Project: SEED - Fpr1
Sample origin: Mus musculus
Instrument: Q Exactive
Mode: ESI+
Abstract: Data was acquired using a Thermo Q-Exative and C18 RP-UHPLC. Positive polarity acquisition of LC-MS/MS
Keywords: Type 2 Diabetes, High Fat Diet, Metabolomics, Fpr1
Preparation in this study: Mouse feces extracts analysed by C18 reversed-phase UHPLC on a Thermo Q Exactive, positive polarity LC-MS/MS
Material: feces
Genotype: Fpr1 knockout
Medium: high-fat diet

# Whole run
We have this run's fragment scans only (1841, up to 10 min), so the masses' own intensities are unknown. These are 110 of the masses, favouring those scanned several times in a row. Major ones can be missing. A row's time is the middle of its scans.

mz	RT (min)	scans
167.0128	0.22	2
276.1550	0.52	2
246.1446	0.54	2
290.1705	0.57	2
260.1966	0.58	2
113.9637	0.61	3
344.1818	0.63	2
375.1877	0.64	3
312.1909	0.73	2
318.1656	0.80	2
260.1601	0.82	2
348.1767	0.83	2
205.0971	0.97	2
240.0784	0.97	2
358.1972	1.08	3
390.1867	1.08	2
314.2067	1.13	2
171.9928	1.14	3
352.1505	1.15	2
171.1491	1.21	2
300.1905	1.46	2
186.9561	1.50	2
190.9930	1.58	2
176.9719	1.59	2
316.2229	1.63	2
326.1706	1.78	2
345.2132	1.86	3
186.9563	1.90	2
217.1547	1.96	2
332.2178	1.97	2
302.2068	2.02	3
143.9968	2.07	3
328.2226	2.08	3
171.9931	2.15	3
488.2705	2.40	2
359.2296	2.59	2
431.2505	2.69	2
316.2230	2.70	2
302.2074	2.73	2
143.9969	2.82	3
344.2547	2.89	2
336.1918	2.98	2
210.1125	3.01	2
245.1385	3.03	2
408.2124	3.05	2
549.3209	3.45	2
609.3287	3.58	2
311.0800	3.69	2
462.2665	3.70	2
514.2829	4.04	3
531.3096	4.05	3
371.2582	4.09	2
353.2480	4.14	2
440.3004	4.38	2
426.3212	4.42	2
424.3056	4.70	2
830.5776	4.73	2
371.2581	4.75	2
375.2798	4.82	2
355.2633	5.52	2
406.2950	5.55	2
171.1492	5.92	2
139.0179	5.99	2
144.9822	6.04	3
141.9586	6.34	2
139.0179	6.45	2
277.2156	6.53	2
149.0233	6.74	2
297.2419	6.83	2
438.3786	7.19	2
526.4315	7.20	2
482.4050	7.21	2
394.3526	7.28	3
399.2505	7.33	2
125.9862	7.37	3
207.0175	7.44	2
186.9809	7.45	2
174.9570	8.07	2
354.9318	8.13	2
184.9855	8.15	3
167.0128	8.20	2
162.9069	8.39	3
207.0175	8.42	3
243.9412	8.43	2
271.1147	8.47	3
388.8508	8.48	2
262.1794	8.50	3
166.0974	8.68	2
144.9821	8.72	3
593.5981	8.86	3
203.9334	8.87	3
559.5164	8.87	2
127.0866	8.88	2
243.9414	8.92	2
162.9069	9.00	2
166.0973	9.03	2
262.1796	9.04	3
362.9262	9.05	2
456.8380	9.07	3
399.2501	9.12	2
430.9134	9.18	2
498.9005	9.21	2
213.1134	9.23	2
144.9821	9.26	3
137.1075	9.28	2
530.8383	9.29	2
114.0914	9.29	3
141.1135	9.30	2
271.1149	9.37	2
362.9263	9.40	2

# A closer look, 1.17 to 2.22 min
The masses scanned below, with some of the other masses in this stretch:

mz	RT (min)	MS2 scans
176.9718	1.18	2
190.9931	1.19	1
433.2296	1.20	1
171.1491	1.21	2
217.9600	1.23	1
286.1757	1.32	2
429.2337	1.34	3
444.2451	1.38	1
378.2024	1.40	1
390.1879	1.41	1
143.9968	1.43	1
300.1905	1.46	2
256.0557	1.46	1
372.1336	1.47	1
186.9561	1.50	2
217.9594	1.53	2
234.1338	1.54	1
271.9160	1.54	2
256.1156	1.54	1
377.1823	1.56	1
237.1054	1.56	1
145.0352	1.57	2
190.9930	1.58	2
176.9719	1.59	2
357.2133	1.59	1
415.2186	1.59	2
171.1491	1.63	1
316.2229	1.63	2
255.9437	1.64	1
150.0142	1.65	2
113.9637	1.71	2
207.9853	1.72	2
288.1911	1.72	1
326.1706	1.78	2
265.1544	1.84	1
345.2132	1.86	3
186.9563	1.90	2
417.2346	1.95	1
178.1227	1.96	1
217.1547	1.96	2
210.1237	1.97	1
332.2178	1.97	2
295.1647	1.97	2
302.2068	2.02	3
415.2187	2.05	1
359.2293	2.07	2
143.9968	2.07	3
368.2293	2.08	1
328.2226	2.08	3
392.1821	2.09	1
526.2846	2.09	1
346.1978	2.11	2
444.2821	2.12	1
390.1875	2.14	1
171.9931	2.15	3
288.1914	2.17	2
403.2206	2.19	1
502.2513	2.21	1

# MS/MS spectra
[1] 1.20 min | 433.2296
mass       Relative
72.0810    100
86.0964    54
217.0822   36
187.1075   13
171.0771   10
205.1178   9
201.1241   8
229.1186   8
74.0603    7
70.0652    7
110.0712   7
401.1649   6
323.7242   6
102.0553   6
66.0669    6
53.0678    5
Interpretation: Ion C18H33N4O8+, likely [M+H]+ of C18H32N4O8; structure open. Confidence 0.85.
Fragment ions:
- 70.0652 = C4H8N+
- 72.0810 = C4H10N+
- 74.0603 = C3H8NO+
- 86.0964 = C5H12N+
- 102.0553 = C4H8NO2+
- 110.0712 = C5H8N3+
- 171.0771 = C7H11N2O3+
- 187.1075 = C8H15N2O3+
- 201.1241 = C9H17N2O3+
- 205.1178 = C8H17N2O4+
- 217.0822 = C8H13N2O5+
- 229.1186 = C10H17N2O4+

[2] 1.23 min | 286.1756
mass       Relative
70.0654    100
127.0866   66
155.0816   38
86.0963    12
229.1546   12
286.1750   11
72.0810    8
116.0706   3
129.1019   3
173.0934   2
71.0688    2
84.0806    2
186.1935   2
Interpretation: Level 3: related to the [M+H]+ ion of diprotin A, CCC(C)C(N)C(=O)N1CCCC1C(=O)NC(C(=O)O)C(C)CC, with -C4H8 (-56.0626 Da). Likely C13H23N3O4, observed as [M+H]+. The formula is firmer than the structure.
Fragment ions:
- 70.0654 = C4H8N+
- 72.0810 = C4H10N+
- 84.0806 = C5H10N+
- 86.0963 = C5H12N+
- 116.0706 = C5H10NO2+ loss of C8H14N2O2
- 127.0866 = C6H11N2O+ loss of C7H13NO3
- 129.1019 = C6H13N2O+ loss of C7H11NO3
- 155.0816 = C7H11N2O2+ loss of C6H13NO2
- 229.1546 = C11H21N2O3+ loss of C2H3NO
- 286.1750 = precursor

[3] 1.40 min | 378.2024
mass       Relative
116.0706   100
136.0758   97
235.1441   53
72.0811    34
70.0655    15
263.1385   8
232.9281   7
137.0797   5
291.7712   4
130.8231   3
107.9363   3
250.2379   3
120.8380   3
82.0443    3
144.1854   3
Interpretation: Ion C19H28N3O5+, likely [M+H]+ of C19H27N3O5; structure open. Confidence 0.99. Class: Carboxylic acids and derivatives.
Structure candidates for C19H27N3O5 [M+H]+, most likely first:
- Val-Tyr-Pro, CC(C)C(N)C(=O)NC(Cc1ccc(O)cc1)C(=O)N1CCCC1C(=O)O 0.27
- Tyr-Val-Pro, CC(C)C(NC(=O)C(N)Cc1ccc(O)cc1)C(=O)N1CCCC1C(=O)O 0.20
- not listed 0.53
Fragment ions:
- 70.0655 = C4H8N+
- 72.0811 = C4H10N+
- 116.0706 = C5H10NO2+
- 136.0758 = C8H10NO+
- 235.1441 = C13H19N2O2+ loss of C6H9NO3
- 263.1385 = C14H19N2O3+ loss of C5H9NO2

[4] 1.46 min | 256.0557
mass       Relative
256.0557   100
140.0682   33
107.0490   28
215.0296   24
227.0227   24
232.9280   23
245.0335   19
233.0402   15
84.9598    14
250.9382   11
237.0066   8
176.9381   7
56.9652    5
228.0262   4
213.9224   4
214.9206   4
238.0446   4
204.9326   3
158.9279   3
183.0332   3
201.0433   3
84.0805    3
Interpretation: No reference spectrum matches. No confident formula. Losses from the precursor: H2O to 238.0446.

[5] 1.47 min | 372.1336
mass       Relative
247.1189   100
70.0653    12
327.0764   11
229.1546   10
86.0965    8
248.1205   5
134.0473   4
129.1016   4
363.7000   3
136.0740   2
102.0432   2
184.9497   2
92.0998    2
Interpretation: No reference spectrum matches. No confident formula. Losses from the precursor: C2H7N to 327.0764. Small ions: 86.0965 C5H12N+, 70.0653 C4H8N+.

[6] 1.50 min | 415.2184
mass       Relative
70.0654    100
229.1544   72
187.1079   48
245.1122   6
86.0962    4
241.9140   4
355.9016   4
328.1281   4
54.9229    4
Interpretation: Ion C18H31N4O7+, likely [M+H]+ of C18H30N4O7; structure open. Confidence 0.99. Class: Polypeptides.
Fragment ions:
- 70.0654 = C4H8N+
- 86.0962 = C5H12N+
- 187.1079 = C8H15N2O3+
- 229.1544 = C11H21N2O3+ loss of C7H10N2O4

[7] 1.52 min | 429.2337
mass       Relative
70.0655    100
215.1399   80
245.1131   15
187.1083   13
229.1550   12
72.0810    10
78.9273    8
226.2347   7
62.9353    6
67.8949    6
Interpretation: Ion C19H33N4O7+, likely [M+H]+ of C19H32N4O7; structure open. Confidence 0.96.
Structure candidates for C19H32N4O7 [M+H]+, most likely first:
- CC(C)C(N)C(=O)NC(CC(=O)O)C(=O)N1CCCC1C(=O)NC(C(=O)O)C(C)C (in silico) 0.22
- not listed 0.78
Fragment ions:
- 70.0655 = C4H8N+
- 72.0810 = C4H10N+
- 187.1083 = C8H15N2O3+
- 215.1399 = C10H19N2O3+
- 229.1550 = C11H21N2O3+
- 245.1131 = C10H17N2O5+ loss of C9H16N2O2

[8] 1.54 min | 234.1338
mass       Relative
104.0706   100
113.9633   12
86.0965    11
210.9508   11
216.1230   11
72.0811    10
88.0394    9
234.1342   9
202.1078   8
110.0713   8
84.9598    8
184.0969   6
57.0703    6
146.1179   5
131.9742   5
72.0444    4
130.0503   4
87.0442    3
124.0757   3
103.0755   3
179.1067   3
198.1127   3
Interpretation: [M+H]+ of C10H19NO5; best candidate, uncertain: Methyl pantothenate, COC(=O)CCNC(=O)C(O)C(C)(C)CO. Confidence 0.55.
Structure candidates for C10H19NO5 [M+H]+, most likely first:
- Methyl pantothenate, COC(=O)CCNC(=O)C(O)C(C)(C)CO 0.55
- not listed 0.45
Fragment ions:
- 57.0703 = C4H9+ loss of C6H11NO5
- 72.0444 = C3H6NO+ loss of C7H14O4
- 72.0811 = C4H10N+ loss of C6H10O5
- 86.0965 = C5H12N+ loss of C5H8O5
- 88.0394 = C3H6NO2+ loss of C7H14O3
- 104.0706 = C4H10NO2+ loss of C6H10O3
- 146.1179 = C7H16NO2+ loss of C3H4O3
- 184.0969 = C9H14NO3+
- 202.1078 = C9H16NO4+ loss of CH4O
- 216.1230 = C10H18NO4+ loss of H2O
- 234.1342 = precursor

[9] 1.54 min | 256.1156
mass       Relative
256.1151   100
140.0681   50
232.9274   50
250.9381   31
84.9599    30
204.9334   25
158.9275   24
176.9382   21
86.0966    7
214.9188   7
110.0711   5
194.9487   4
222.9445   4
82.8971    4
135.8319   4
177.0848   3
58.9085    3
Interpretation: Appears at about the same time as scan 8, and together they fit one molecule, C10H19NO5, as [M+H]+ there and [M+Na]+ here. That would make the ion C10H19NNaO5+.

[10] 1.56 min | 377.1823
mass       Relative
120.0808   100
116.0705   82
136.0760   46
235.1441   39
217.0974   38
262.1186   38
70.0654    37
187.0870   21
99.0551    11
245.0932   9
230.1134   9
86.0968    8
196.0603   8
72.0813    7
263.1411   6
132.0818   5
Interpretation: Tentatively Phe-Asn-Pro, NC(=O)CC(NC(=O)C(N)Cc1ccccc1)C(=O)N1CCCC1C(=O)O or a related isomer (C18H24N4O5, [M+H]+). Confidence 0.67. Class: Carboxylic acids and derivatives.
Fragment ions:
- 70.0654 = C4H8N+
- 72.0813 = C4H10N+
- 86.0968 = C5H12N+
- 99.0551 = C4H7N2O+
- 116.0705 = C5H10NO2+
- 120.0808 = C8H10N+
- 132.0818 = C9H10N+
- 136.0760 = C8H10NO+
- 187.0870 = C11H11N2O+ loss of C7H14N2O4
- 196.0603 = C9H10NO4+ loss of C9H15N3O
- 217.0974 = C12H13N2O2+ loss of C6H12N2O3
- 230.1134 = C9H16N3O4+ loss of C9H9NO
- 235.1441 = C13H19N2O2+ loss of C5H6N2O3
- 262.1186 = C13H16N3O3+ loss of C5H9NO2

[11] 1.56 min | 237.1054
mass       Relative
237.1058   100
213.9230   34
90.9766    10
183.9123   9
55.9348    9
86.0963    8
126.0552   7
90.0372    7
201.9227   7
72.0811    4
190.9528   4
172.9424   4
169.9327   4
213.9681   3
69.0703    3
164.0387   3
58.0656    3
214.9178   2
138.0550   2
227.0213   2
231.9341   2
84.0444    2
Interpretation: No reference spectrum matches. No confident formula. Small ions: 86.0963 C5H12N+, 84.0444 C4H6NO+, 72.0811 C4H10N+, 69.0703 C5H9+, 58.0656 C3H8N+. Often a marker: 86.0963 (leucine or isoleucine immonium); isomers are possible.

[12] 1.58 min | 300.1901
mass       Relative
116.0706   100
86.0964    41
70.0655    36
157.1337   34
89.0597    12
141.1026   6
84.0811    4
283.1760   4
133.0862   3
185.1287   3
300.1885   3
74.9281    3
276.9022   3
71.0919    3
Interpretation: Ion C14H26N3O4+, likely [M+H]+ of C14H25N3O4; structure open. Confidence 0.99.
Structure candidates for C14H25N3O4 [M+H]+, most likely first:
- Ala-Ile-Pro, CCC(C)C(NC(=O)C(C)N)C(=O)N1CCCC1C(=O)O 0.50
- Ala-Leu-Pro, CC(C)CC(NC(=O)C(C)N)C(=O)N1CCCC1C(=O)O 0.04
- Leu-Ala-Pro, CC(C)CC(N)C(=O)NC(C)C(=O)N1CCCC1C(=O)O 0.03
- not listed 0.43
Fragment ions:
- 70.0655 = C4H8N+
- 86.0964 = C5H12N+
- 116.0706 = C5H10NO2+ loss of C9H16N2O2
- 141.1026 = C7H13N2O+ loss of C7H13NO3
- 157.1337 = C8H17N2O+ loss of C6H9NO3
- 300.1885 = precursor

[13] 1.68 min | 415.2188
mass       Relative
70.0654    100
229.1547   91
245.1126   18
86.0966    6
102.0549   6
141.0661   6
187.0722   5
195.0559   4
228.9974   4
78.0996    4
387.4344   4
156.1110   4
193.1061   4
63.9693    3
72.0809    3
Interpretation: Ion C18H31N4O7+, likely [M+H]+ of C18H30N4O7; structure open. Confidence 0.97.
Fragment ions:
- 70.0654 = C4H8N+
- 86.0966 = C5H12N+
- 102.0549 = C4H8NO2+
- 141.0661 = C6H9N2O2+
- 187.0722 = C7H11N2O4+
- 195.0559 = C12H7N2O+
- 229.1547 = C11H21N2O3+ loss of C7H10N2O4
- 245.1126 = C10H17N2O5+ loss of C8H14N2O2

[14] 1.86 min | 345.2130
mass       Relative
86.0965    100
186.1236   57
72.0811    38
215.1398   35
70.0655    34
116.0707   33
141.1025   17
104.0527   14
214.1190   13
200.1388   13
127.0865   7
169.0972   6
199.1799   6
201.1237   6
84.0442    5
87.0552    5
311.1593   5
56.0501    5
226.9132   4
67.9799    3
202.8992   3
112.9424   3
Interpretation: Ion C15H29N4O5+, likely [M+H]+ of C15H28N4O5; structure open. Confidence 0.97.
Fragment ions:
- 56.0501 = C3H6N+
- 70.0655 = C4H8N+
- 72.0811 = C4H10N+
- 84.0442 = C4H6NO+
- 86.0965 = C5H12N+
- 87.0552 = C3H7N2O+
- 116.0707 = C5H10NO2+
- 127.0865 = C6H11N2O+
- 141.1025 = C7H13N2O+
- 169.0972 = C8H13N2O2+ loss of C7H16N2O3
- 186.1236 = C8H16N3O2+ loss of C7H13NO3
- 199.1799 = C11H23N2O+ loss of C4H6N2O4
- 200.1388 = C9H18N3O2+ loss of C6H11NO3
- 201.1237 = C9H17N2O3+ loss of C6H12N2O2
- 214.1190 = C9H16N3O3+ loss of C6H13NO2
- 215.1398 = C10H19N2O3+ loss of C5H10N2O2

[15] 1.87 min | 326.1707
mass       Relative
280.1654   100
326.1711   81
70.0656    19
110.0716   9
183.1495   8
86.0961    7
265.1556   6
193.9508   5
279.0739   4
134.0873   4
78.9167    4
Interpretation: Ion C15H24N3O5+, likely [M+H]+ of C15H23N3O5; structure open. Confidence 0.82.
Fragment ions:
- 70.0656 = C4H8N+
- 86.0961 = C5H12N+
- 110.0716 = C5H8N3+
- 183.1495 = C10H19N2O+ loss of C5H5NO4
- 265.1556 = C14H21N2O3+ loss of CH3NO2
- 280.1654 = C14H22N3O3+ loss of CH2O2
- 326.1711 = precursor

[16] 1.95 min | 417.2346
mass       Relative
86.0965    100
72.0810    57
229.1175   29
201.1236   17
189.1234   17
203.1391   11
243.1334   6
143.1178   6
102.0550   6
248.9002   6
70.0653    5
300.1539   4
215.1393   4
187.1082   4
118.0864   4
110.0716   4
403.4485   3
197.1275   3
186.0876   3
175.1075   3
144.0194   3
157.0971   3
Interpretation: Ion C18H33N4O7+, likely [M+H]+ of C18H32N4O7; structure open. Confidence 0.97. Class: Polypeptides.
Fragment ions:
- 70.0653 = C4H8N+
- 72.0810 = C4H10N+
- 86.0965 = C5H12N+
- 102.0550 = C4H8NO2+
- 143.1178 = C7H15N2O+
- 187.1082 = C8H15N2O3+
- 189.1234 = C8H17N2O3+
- 201.1236 = C9H17N2O3+
- 203.1391 = C9H19N2O3+
- 215.1393 = C10H19N2O3+
- 229.1175 = C10H17N2O4+ loss of C8H16N2O3
- 243.1334 = C11H19N2O4+ loss of C7H14N2O3

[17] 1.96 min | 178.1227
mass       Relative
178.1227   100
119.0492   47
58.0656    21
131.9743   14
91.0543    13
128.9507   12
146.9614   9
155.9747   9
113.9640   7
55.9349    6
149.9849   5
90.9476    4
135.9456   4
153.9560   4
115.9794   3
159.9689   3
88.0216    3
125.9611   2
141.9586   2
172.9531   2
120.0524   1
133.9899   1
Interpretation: The ion is C11H16NO+. Confidence 0.99.
Fragment ions:
- 58.0656 = C3H8N+ loss of C8H8O
- 91.0543 = C7H7+ loss of C4H9NO
- 119.0492 = C8H7O+ loss of C3H9N
- 178.1227 = precursor

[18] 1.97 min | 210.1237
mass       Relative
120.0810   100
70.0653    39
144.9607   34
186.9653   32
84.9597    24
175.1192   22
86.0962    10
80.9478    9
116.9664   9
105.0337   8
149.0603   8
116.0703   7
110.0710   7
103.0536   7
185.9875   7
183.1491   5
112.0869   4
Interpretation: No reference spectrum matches. No confident formula. Small ions: 120.0810 C8H10N+, 116.0703 C5H10NO2+, 110.0710 C5H8N3+, 86.0962 C5H12N+, 70.0653 C4H8N+. Often a marker: 120.0810 (phenylalanine immonium), 70.0653 (proline immonium); isomers are possible.

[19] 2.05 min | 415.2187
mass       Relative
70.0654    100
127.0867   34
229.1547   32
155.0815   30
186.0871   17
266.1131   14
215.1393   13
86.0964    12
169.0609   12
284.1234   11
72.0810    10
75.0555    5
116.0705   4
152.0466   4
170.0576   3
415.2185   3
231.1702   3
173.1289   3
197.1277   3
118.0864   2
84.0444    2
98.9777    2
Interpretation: Ion C18H31N4O7+, likely [M+H]+ of C18H30N4O7; structure open. Confidence 0.97. Class: Polypeptides.
Structure candidates for C18H30N4O7 [M+H]+, most likely first:
- CCC(C)C(NC(=O)C1CCCN1C(=O)CNC(=O)C(N)CCC(=O)O)C(=O)O (in silico) 0.06
- CC(C)CC(NC(=O)C1CCCN1C(=O)CNC(=O)C(N)CCC(=O)O)C(=O)O (in silico) 0.04
- not listed 0.90
Fragment ions:
- 70.0654 = C4H8N+
- 72.0810 = C4H10N+
- 75.0555 = C2H7N2O+
- 86.0964 = C5H12N+
- 127.0867 = C6H11N2O+
- 155.0815 = C7H11N2O2+
- 169.0609 = C7H9N2O3+
- 186.0871 = C7H12N3O3+
- 215.1393 = C10H19N2O3+
- 229.1547 = C11H21N2O3+ loss of C7H10N2O4
- 266.1131 = C12H16N3O4+ loss of C6H15NO3
- 284.1234 = C12H18N3O5+ loss of C6H13NO2
- 415.2185 = precursor

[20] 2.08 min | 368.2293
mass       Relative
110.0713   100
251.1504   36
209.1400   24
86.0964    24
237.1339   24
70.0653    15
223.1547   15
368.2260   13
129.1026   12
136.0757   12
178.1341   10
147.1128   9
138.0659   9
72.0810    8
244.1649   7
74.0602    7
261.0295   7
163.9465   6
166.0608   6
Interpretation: Ion C17H30N5O4+, likely [M+H]+ of C17H29N5O4; structure open. Confidence 0.95.
Structure candidates for C17H29N5O4 [M+H]+, most likely first:
- CC(C)CC(NC(=O)C(NC(=O)C(N)Cc1cnc[nH]1)C(C)C)C(=O)O 0.12
- CCC(C)C(NC(=O)C(NC(=O)C(N)Cc1cnc[nH]1)C(C)C)C(=O)O 0.09
- not listed 0.79
Fragment ions:
- 70.0653 = C4H8N+
- 72.0810 = C4H10N+
- 74.0602 = C3H8NO+
- 86.0964 = C5H12N+
- 110.0713 = C5H8N3+
- 129.1026 = C6H13N2O+
- 136.0757 = C8H10NO+
- 138.0659 = C6H8N3O+
- 147.1128 = C6H15N2O2+
- 166.0608 = C7H8N3O2+
- 178.1341 = C10H16N3+ loss of C7H14N2O4
- 209.1400 = C10H17N4O+ loss of C7H13NO3
- 223.1547 = C11H19N4O+ loss of C6H11NO3
- 237.1339 = C11H17N4O2+ loss of C6H13NO2
- 244.1649 = C11H22N3O3+ loss of C6H8N2O
- 251.1504 = C12H19N4O2+ loss of C5H11NO2
- 368.2260 = precursor

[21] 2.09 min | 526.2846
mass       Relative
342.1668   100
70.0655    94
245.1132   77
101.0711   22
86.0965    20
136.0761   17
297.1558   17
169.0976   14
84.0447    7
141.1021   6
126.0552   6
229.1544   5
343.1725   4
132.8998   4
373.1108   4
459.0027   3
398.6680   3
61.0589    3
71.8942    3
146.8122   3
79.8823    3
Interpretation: Tentatively CCC(C)C(N)C(=O)NC(C)C(=O)N1CCCC1C(=O)N1CCCC1C(=O)NC(CCC(=O)O)C(=O)O or a related isomer (C24H39N5O8, [M+H]+). Confidence 0.51.
Structure candidates for C24H39N5O8 [M+H]+, most likely first:
- CCC(C)C(N)C(=O)NC(C)C(=O)N1CCCC1C(=O)N1CCCC1C(=O)NC(CCC(=O)O)C(=O)O 0.21
- CC(C)CC(N)C(=O)NC(C)C(=O)N1CCCC1C(=O)N1CCCC1C(=O)NC(CCC(=O)O)C(=O)O (in silico) 0.03
- not listed 0.76
Fragment ions:
- 70.0655 = C4H8N+
- 84.0447 = C4H6NO+
- 86.0965 = C5H12N+
- 101.0711 = C4H9N2O+
- 126.0552 = C6H8NO2+
- 136.0761 = C8H10NO+
- 141.1021 = C7H13N2O+
- 169.0976 = C8H13N2O2+
- 229.1544 = C11H21N2O3+
- 245.1132 = C10H17N2O5+
- 297.1558 = C13H21N4O4+
- 342.1668 = C15H24N3O6+ loss of C9H16N2O2

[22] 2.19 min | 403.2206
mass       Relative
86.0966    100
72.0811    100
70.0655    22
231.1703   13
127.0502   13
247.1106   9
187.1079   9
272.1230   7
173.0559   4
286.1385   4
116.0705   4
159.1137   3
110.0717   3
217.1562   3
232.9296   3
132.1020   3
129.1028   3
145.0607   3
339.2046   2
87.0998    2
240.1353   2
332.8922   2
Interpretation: Ion C17H31N4O7+, likely [M+H]+ of C17H30N4O7; structure open. Confidence 0.95.
Fragment ions:
- 70.0655 = C4H8N+
- 72.0811 = C4H10N+
- 86.0966 = C5H12N+
- 127.0502 = C5H7N2O2+
- 173.0559 = C6H9N2O4+
- 187.1079 = C8H15N2O3+
- 231.1703 = C11H23N2O3+ loss of C6H8N2O4

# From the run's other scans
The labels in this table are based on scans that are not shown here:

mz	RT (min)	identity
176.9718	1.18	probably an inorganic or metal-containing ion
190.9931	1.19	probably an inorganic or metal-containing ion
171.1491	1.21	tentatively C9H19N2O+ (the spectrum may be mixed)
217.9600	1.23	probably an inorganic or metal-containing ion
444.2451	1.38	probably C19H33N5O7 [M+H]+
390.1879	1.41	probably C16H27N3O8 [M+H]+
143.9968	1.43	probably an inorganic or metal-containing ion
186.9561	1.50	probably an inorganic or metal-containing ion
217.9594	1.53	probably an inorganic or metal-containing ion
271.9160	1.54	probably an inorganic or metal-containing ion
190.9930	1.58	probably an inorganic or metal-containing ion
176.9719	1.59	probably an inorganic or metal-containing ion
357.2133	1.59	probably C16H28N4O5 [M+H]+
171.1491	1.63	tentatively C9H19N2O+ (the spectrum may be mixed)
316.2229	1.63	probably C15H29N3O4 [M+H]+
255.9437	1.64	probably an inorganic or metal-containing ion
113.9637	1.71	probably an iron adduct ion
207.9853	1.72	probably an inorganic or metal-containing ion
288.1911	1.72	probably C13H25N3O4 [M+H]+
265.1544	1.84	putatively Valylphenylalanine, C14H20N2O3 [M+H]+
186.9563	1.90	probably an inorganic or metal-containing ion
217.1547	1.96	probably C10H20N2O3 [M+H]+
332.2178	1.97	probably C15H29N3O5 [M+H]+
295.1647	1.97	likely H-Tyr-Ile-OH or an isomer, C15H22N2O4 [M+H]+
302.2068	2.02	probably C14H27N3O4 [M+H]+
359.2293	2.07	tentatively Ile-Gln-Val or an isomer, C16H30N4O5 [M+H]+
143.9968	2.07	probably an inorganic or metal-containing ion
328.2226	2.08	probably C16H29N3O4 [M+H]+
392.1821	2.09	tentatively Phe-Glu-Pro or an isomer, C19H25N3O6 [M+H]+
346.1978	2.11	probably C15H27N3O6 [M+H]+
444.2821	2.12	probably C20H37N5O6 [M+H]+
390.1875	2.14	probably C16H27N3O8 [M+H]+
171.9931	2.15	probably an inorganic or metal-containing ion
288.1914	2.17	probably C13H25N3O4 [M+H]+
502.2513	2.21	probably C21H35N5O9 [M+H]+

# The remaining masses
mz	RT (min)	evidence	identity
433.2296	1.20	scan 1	probably C18H32N4O8 [M+H]+
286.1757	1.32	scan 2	probably C13H23N3O4 [M+H]+
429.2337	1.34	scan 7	probably C19H32N4O7 [M+H]+
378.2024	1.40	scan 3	probably C19H27N3O5 [M+H]+
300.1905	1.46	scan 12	probably C14H25N3O4 [M+H]+
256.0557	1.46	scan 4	not assigned
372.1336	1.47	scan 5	not assigned
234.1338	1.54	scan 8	tentatively Methyl pantothenate, C10H19NO5 [M+H]+
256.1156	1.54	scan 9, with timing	probably [M+Na]+ of the molecule that gives 234.1338 (tentatively Methyl pantothenate)
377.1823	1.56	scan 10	tentatively Phe-Asn-Pro or an isomer, C18H24N4O5 [M+H]+
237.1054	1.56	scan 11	not assigned
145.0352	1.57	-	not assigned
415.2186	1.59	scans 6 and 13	probably C18H30N4O7 [M+H]+
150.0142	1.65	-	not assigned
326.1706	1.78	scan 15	probably C15H23N3O5 [M+H]+
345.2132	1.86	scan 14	probably C15H28N4O5 [M+H]+
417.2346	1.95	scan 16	probably C18H32N4O7 [M+H]+
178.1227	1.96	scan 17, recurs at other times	C11H16NO+ (perhaps background, or a peak's tail)
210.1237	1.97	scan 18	not assigned
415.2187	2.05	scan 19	probably C18H30N4O7 [M+H]+
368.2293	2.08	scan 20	probably C17H29N5O4 [M+H]+
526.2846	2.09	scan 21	tentatively CCC(C)C(N)C(=O)NC(C)C(=O)N1CCCC1C(=O)N1CCCC1C(=O)NC(CCC(=O)O)C(=O)O or an isomer, C24H39N5O8 [M+H]+
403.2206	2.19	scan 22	probably C17H30N4O7 [M+H]+

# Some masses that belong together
- At 1.54 min, 2 masses probably come from one molecule, tentatively Methyl pantothenate (C10H19NO5): 234.1338 [M+H]+ and 256.1156 [M+Na]+.